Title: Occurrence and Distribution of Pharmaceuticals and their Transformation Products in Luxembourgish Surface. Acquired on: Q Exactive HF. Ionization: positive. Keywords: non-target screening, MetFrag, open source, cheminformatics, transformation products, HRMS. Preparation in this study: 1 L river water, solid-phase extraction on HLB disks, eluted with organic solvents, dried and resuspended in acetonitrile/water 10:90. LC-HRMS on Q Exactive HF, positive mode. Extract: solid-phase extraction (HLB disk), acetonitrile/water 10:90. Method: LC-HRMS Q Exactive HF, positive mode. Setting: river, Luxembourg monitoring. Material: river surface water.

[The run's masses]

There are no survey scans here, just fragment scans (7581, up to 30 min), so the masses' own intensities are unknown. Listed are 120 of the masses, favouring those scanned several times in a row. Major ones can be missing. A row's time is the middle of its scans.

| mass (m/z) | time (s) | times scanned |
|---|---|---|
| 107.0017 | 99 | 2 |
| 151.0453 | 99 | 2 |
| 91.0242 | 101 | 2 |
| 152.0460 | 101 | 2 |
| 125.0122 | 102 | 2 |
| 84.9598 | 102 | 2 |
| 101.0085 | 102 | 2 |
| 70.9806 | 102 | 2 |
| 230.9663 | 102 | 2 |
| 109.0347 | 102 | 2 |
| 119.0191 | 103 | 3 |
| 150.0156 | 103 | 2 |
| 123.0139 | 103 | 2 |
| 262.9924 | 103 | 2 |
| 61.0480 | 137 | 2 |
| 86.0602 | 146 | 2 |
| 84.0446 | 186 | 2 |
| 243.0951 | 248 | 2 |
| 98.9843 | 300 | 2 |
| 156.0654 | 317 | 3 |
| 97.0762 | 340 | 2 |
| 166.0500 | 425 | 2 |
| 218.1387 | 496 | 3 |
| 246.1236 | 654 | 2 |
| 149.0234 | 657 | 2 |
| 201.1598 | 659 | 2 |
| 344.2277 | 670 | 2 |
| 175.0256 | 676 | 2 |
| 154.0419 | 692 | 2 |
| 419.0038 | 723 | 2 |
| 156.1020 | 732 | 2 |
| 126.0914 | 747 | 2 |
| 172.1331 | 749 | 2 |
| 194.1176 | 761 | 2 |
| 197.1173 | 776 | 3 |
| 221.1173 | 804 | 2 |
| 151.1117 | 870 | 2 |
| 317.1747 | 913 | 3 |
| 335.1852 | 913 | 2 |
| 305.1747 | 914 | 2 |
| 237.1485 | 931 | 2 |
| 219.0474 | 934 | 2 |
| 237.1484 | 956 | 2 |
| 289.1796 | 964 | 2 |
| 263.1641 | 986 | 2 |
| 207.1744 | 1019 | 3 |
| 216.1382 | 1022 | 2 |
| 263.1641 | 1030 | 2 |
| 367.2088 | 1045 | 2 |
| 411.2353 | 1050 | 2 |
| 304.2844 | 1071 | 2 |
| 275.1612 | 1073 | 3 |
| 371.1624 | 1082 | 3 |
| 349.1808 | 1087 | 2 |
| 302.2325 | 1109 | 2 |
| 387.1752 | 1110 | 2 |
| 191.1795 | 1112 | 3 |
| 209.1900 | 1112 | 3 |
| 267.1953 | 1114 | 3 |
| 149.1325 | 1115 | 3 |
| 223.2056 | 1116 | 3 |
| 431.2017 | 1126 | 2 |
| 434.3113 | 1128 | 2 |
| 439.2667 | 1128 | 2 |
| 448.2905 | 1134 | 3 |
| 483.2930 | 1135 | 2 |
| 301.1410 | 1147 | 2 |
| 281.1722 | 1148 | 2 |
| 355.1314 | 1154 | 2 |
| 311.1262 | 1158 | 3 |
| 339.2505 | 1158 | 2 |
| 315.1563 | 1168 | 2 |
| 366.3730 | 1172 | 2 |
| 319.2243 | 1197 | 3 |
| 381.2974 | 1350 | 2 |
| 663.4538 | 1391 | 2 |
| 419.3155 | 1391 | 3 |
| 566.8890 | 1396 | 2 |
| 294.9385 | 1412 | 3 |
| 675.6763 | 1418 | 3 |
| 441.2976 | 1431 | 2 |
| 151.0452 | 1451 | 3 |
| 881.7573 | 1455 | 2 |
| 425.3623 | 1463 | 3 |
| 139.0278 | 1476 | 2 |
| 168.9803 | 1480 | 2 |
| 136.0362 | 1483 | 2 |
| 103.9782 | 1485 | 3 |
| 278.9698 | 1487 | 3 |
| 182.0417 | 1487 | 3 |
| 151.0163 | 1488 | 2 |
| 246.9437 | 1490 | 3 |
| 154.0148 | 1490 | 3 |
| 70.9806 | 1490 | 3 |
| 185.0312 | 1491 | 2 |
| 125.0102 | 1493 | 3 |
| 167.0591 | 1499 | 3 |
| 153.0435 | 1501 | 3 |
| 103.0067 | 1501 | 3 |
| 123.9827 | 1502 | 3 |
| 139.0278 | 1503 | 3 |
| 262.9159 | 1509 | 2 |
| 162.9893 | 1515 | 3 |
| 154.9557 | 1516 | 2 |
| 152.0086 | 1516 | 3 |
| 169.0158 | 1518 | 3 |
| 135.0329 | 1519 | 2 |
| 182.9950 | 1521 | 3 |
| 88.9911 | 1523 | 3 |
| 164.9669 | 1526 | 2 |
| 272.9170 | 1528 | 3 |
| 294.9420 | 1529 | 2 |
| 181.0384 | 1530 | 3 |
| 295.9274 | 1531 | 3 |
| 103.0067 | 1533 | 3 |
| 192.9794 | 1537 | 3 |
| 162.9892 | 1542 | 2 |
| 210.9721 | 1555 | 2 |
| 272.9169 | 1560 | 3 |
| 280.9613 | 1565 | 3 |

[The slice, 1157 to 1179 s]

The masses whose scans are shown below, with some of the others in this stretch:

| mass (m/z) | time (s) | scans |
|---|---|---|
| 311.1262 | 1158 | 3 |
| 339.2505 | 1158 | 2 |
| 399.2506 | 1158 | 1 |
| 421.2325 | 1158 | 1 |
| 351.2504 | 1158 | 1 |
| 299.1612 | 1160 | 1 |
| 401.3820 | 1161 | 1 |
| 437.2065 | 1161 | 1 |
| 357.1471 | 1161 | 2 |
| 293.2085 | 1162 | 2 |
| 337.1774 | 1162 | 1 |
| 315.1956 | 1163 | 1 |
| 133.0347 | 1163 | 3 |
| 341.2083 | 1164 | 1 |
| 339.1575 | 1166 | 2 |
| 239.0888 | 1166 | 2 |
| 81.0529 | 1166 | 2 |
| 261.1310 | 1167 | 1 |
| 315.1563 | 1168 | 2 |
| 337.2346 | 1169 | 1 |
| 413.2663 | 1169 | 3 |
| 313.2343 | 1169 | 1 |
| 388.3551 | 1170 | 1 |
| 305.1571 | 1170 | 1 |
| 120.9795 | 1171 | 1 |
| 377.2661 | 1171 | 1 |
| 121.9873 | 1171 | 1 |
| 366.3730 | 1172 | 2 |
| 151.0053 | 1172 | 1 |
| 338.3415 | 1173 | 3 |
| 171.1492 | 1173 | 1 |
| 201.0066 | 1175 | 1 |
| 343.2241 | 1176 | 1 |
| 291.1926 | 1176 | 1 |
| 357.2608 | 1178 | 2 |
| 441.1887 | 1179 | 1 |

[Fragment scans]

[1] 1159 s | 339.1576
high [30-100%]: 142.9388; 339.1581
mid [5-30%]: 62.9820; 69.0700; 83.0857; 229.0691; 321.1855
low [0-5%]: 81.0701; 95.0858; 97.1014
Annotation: By mass alone: 83.0857 C6H11+, 69.0700 C5H9+. No confident formula. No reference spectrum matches.

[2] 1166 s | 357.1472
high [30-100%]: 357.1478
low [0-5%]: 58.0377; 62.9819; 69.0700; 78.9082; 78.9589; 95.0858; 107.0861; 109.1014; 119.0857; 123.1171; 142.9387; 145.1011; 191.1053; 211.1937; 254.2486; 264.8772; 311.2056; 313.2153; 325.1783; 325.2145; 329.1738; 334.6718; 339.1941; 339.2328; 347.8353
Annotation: By mass alone: 145.1011 C11H13+, 123.1171 C9H15+, 119.0857 C9H11+, 109.1014 C8H13+, 107.0861 C8H11+, 95.0858 C7H11+, 69.0700 C5H9+. No confident formula. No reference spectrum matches.

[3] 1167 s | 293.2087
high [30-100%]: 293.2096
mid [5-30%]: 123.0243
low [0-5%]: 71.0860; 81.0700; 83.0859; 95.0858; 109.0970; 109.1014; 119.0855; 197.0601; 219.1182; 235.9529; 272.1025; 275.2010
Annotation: Ion formula probably C16H30NaO3+. This ion alone may not settle the call.

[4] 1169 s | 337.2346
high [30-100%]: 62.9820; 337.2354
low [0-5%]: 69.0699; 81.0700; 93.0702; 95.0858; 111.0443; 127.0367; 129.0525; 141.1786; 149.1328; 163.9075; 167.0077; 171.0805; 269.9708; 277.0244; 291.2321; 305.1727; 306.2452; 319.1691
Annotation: Ion formula probably C18H34NaO4+. This ion alone may not settle the call.

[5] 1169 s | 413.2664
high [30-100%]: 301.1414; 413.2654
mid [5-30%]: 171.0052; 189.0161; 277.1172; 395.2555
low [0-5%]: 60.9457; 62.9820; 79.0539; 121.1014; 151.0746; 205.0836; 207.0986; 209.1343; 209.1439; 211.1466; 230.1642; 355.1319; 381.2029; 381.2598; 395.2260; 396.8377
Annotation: Tentatively Diisooctyl phthalate, CC(C)CCCCCOC(=O)c1ccccc1C(=O)OCCCCCC(C)C or a related isomer (C24H38O4, [M+Na]+). Confidence 0.60. Likely class: Benzene and substituted derivatives.
Peaks:
  79.0539 C6H7+
  121.1014 C9H13+
  189.0161 C8H6NaO4+
  205.0836 C10H14NaO3+
  301.1414 C16H22NaO4+
  395.2555 C24H36NaO3+ (H2O lost)
  413.2654 precursor

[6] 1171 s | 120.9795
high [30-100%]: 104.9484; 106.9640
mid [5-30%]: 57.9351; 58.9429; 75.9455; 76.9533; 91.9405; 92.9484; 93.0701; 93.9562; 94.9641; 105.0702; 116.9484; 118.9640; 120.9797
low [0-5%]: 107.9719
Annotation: Reads as inorganic or metal-containing ion. Confidence 0.80.

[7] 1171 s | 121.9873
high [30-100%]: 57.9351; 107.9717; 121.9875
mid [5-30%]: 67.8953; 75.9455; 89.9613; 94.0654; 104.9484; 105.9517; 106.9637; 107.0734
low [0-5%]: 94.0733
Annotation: Reads as inorganic or metal-containing ion. Confidence 0.80.

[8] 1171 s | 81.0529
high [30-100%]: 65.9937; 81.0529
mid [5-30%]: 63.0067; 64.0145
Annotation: Ion formula probably C5H6N+. The selected precursor is its M+1 isotope peak.

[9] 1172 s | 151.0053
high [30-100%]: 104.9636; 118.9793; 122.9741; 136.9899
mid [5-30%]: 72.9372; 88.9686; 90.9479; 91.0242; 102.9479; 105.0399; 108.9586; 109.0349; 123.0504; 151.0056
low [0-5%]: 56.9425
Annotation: Reads as iron adduct ion (FeC3H11O3+). Confidence 0.97.

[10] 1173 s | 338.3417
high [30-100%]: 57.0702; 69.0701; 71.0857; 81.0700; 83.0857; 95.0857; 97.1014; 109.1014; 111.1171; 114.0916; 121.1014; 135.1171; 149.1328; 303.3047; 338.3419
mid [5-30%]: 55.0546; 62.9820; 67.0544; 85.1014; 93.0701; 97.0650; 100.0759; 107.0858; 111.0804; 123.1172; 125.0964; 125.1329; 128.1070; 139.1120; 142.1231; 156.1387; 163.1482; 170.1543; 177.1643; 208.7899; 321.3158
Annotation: Ion C22H44NO+, likely [M+H]+ of C22H43NO; structure open. Confidence 0.94. Likely class: Fatty Acyls.
Peaks:
  55.0546 C4H7+
  57.0702 C4H9+
  67.0544 C5H7+
  69.0701 C5H9+
  71.0857 C5H11+
  81.0700 C6H9+
  83.0857 C6H11+
  85.1014 C6H13+
  93.0701 C7H9+
  95.0857 C7H11+
  97.0650 C6H9O+
  97.1014 C7H13+
  100.0759 C5H10NO+
  107.0858 C8H11+
  109.1014 C8H13+
  111.0804 C7H11O+
  111.1171 C8H15+
  114.0916 C6H12NO+
  121.1014 C9H13+
  123.1172 C9H15+
  125.0964 C8H13O+
  125.1329 C9H17+
  128.1070 C7H14NO+
  135.1171 C10H15+
  139.1120 C9H15O+
  142.1231 C8H16NO+
  149.1328 C11H17+
  156.1387 C9H18NO+
  163.1482 C12H19+
  170.1543 C10H20NO+
  177.1643 C13H21+
  303.3047 C22H39+ (H2O + NH3 lost)
  321.3158 C22H41O+ (NH3 lost)
  338.3419 precursor

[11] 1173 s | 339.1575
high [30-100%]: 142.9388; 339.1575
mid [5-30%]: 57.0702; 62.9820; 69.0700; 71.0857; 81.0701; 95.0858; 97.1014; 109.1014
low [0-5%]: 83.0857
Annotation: By mass alone: 109.1014 C8H13+, 97.1014 C7H13+, 95.0858 C7H11+, 81.0701 C6H9+, 71.0857 C5H11+, 69.0700 C5H9+, 57.0702 C4H9+. No confident formula. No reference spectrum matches.

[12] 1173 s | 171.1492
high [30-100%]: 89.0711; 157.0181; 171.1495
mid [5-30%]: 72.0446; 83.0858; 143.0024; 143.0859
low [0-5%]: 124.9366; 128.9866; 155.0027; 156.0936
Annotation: Tentatively 3-Cyclohexyl-1,1-dimethylurea, CN(C)C(=O)NC1CCCCC1 (C9H18N2O, [M+H]+). Confidence 0.52.
Peaks:
  72.0446 C3H6NO+ (C6H13N lost)
  83.0858 C6H11+ (C3H8N2O lost)
  89.0711 C3H9N2O+ (C6H10 lost)
  171.1495 precursor
Possible structures for C9H18N2O [M+H]+ (probability):
  3-Cyclohexyl-1,1-dimethylurea, CN(C)C(=O)NC1CCCCC1 (52%)
  none of these (48%)

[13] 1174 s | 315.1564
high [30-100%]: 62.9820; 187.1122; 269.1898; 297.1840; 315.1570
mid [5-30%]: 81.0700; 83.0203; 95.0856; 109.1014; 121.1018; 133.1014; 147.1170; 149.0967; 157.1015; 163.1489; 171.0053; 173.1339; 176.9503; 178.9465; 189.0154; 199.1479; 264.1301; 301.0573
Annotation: Ion formula probably C17H24NaO4+. Confidence 0.61.
Peaks:
  81.0700 C6H9+
  95.0856 C7H11+
  109.1014 C8H13+
  121.1018 C9H13+
  133.1014 C10H13+
  147.1170 C11H15+
  149.0967 C10H13O+
  157.1015 C12H13+
  163.1489 C12H19+
  187.1122 C13H15O+
  189.0154 C8H6NaO4+
  199.1479 C15H19+
  315.1570 precursor

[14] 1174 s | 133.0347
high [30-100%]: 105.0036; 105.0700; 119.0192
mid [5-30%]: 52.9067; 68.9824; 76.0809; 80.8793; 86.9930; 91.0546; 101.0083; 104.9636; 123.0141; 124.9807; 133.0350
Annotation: Reads as magnesium adduct ion (MgC3H9O4+). Confidence 0.83.

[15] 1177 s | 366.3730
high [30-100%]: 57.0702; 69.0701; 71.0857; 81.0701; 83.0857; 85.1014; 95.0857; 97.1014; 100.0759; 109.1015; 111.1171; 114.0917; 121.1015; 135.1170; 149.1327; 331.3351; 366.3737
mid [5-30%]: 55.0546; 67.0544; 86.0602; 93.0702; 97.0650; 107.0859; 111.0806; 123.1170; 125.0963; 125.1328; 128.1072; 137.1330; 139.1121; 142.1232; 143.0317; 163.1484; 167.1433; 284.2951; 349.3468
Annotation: Ion C24H48NO+, likely [M+H]+ of C24H47NO; structure open. Confidence 0.95. Likely class: Fatty Acyls.
Peaks:
  55.0546 C4H7+
  57.0702 C4H9+
  67.0544 C5H7+
  69.0701 C5H9+
  71.0857 C5H11+
  81.0701 C6H9+
  83.0857 C6H11+
  85.1014 C6H13+
  86.0602 C4H8NO+
  93.0702 C7H9+
  95.0857 C7H11+
  97.0650 C6H9O+
  97.1014 C7H13+
  100.0759 C5H10NO+
  107.0859 C8H11+
  109.1015 C8H13+
  111.0806 C7H11O+
  111.1171 C8H15+
  114.0917 C6H12NO+
  121.1015 C9H13+
  123.1170 C9H15+
  125.0963 C8H13O+
  125.1328 C9H17+
  128.1072 C7H14NO+
  135.1170 C10H15+
  137.1330 C10H17+
  139.1121 C9H15O+
  142.1232 C8H16NO+
  149.1327 C11H17+
  163.1484 C12H19+
  167.1433 C11H19O+
  284.2951 C18H38NO+ (C6H10 lost)
  331.3351 C24H43+ (H2O + NH3 lost)
  349.3468 C24H45O+ (NH3 lost)
  366.3737 precursor

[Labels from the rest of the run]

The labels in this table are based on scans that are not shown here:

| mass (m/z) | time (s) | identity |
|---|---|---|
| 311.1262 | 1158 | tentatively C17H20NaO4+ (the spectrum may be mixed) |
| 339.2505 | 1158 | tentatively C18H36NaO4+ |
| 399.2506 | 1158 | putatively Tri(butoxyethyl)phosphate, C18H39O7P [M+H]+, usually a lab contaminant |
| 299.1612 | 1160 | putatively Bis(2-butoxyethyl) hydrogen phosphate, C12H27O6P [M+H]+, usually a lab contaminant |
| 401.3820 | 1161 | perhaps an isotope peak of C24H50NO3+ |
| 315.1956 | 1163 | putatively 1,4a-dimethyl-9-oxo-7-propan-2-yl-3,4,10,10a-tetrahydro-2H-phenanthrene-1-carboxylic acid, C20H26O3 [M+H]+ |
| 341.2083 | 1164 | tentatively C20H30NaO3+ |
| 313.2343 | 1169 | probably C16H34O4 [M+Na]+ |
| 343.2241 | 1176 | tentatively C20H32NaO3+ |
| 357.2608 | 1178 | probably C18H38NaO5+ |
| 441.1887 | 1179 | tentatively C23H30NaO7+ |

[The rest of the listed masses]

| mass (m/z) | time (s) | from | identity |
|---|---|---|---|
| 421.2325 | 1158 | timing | probably [M+Na]+ of the molecule that gives 399.2506 (putatively Tri(butoxyethyl)phosphate), usually a lab contaminant |
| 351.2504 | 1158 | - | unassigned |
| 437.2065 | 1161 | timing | probably [M+K]+ of the molecule that gives 399.2506 (putatively Tri(butoxyethyl)phosphate), usually a lab contaminant |
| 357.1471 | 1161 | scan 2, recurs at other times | unassigned (perhaps background, or a peak's tail) |
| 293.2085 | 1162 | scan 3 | tentatively C16H30NaO3+ |
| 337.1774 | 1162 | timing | probably [M+Na]+ of the molecule that gives 315.1956 (C20H26O3) |
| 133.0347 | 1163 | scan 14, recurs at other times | probably a magnesium adduct ion (perhaps background, or a peak's tail) |
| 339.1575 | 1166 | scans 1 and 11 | unassigned |
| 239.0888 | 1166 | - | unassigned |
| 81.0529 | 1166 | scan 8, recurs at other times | perhaps an isotope peak of C5H6N+ (perhaps background, or a peak's tail) |
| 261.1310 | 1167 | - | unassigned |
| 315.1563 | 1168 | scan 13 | tentatively C17H24NaO4+ |
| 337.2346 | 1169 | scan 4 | tentatively C18H34NaO4+ |
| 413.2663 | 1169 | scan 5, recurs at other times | tentatively Diisooctyl phthalate or an isomer, C24H38O4 [M+Na]+, usually a lab contaminant (perhaps background, or a peak's tail) |
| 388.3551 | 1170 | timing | probably [M+Na]+ of the molecule that gives 366.3730 (C24H47NO) |
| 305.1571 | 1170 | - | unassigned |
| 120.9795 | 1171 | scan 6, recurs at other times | probably an inorganic or metal-containing ion (perhaps background, or a peak's tail) |
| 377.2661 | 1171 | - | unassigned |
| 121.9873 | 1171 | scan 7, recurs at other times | probably an inorganic or metal-containing ion (perhaps background, or a peak's tail) |
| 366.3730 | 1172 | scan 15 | probably C24H47NO [M+H]+ |
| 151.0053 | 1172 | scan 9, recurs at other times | probably an iron adduct ion (perhaps background, or a peak's tail) |
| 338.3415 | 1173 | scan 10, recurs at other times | probably C22H43NO [M+H]+ (perhaps background, or a peak's tail) |
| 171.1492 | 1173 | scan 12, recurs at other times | tentatively 3-Cyclohexyl-1,1-dimethylurea, C9H18N2O [M+H]+ (perhaps background, or a peak's tail) |
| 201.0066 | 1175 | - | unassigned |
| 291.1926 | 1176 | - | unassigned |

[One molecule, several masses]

- At 1158 s, 3 masses probably come from one molecule, putatively Tri(butoxyethyl)phosphate (C18H39O7P), usually a lab contaminant: 399.2506 [M+H]+, 421.2325 [M+Na]+ and 437.2065 [M+K]+.
- At 1163 s, 2 masses probably come from one molecule, putatively 1,4a-dimethyl-9-oxo-7-propan-2-yl-3,4,10,10a-tetrahydro-2H-phenanthrene-1-carboxylic acid (C20H26O3): 315.1956 [M+H]+ and 337.1774 [M+Na]+.
- At 1172 s, 2 masses probably come from one molecule, C24H47NO: 366.3730 [M+H]+ and 388.3551 [M+Na]+.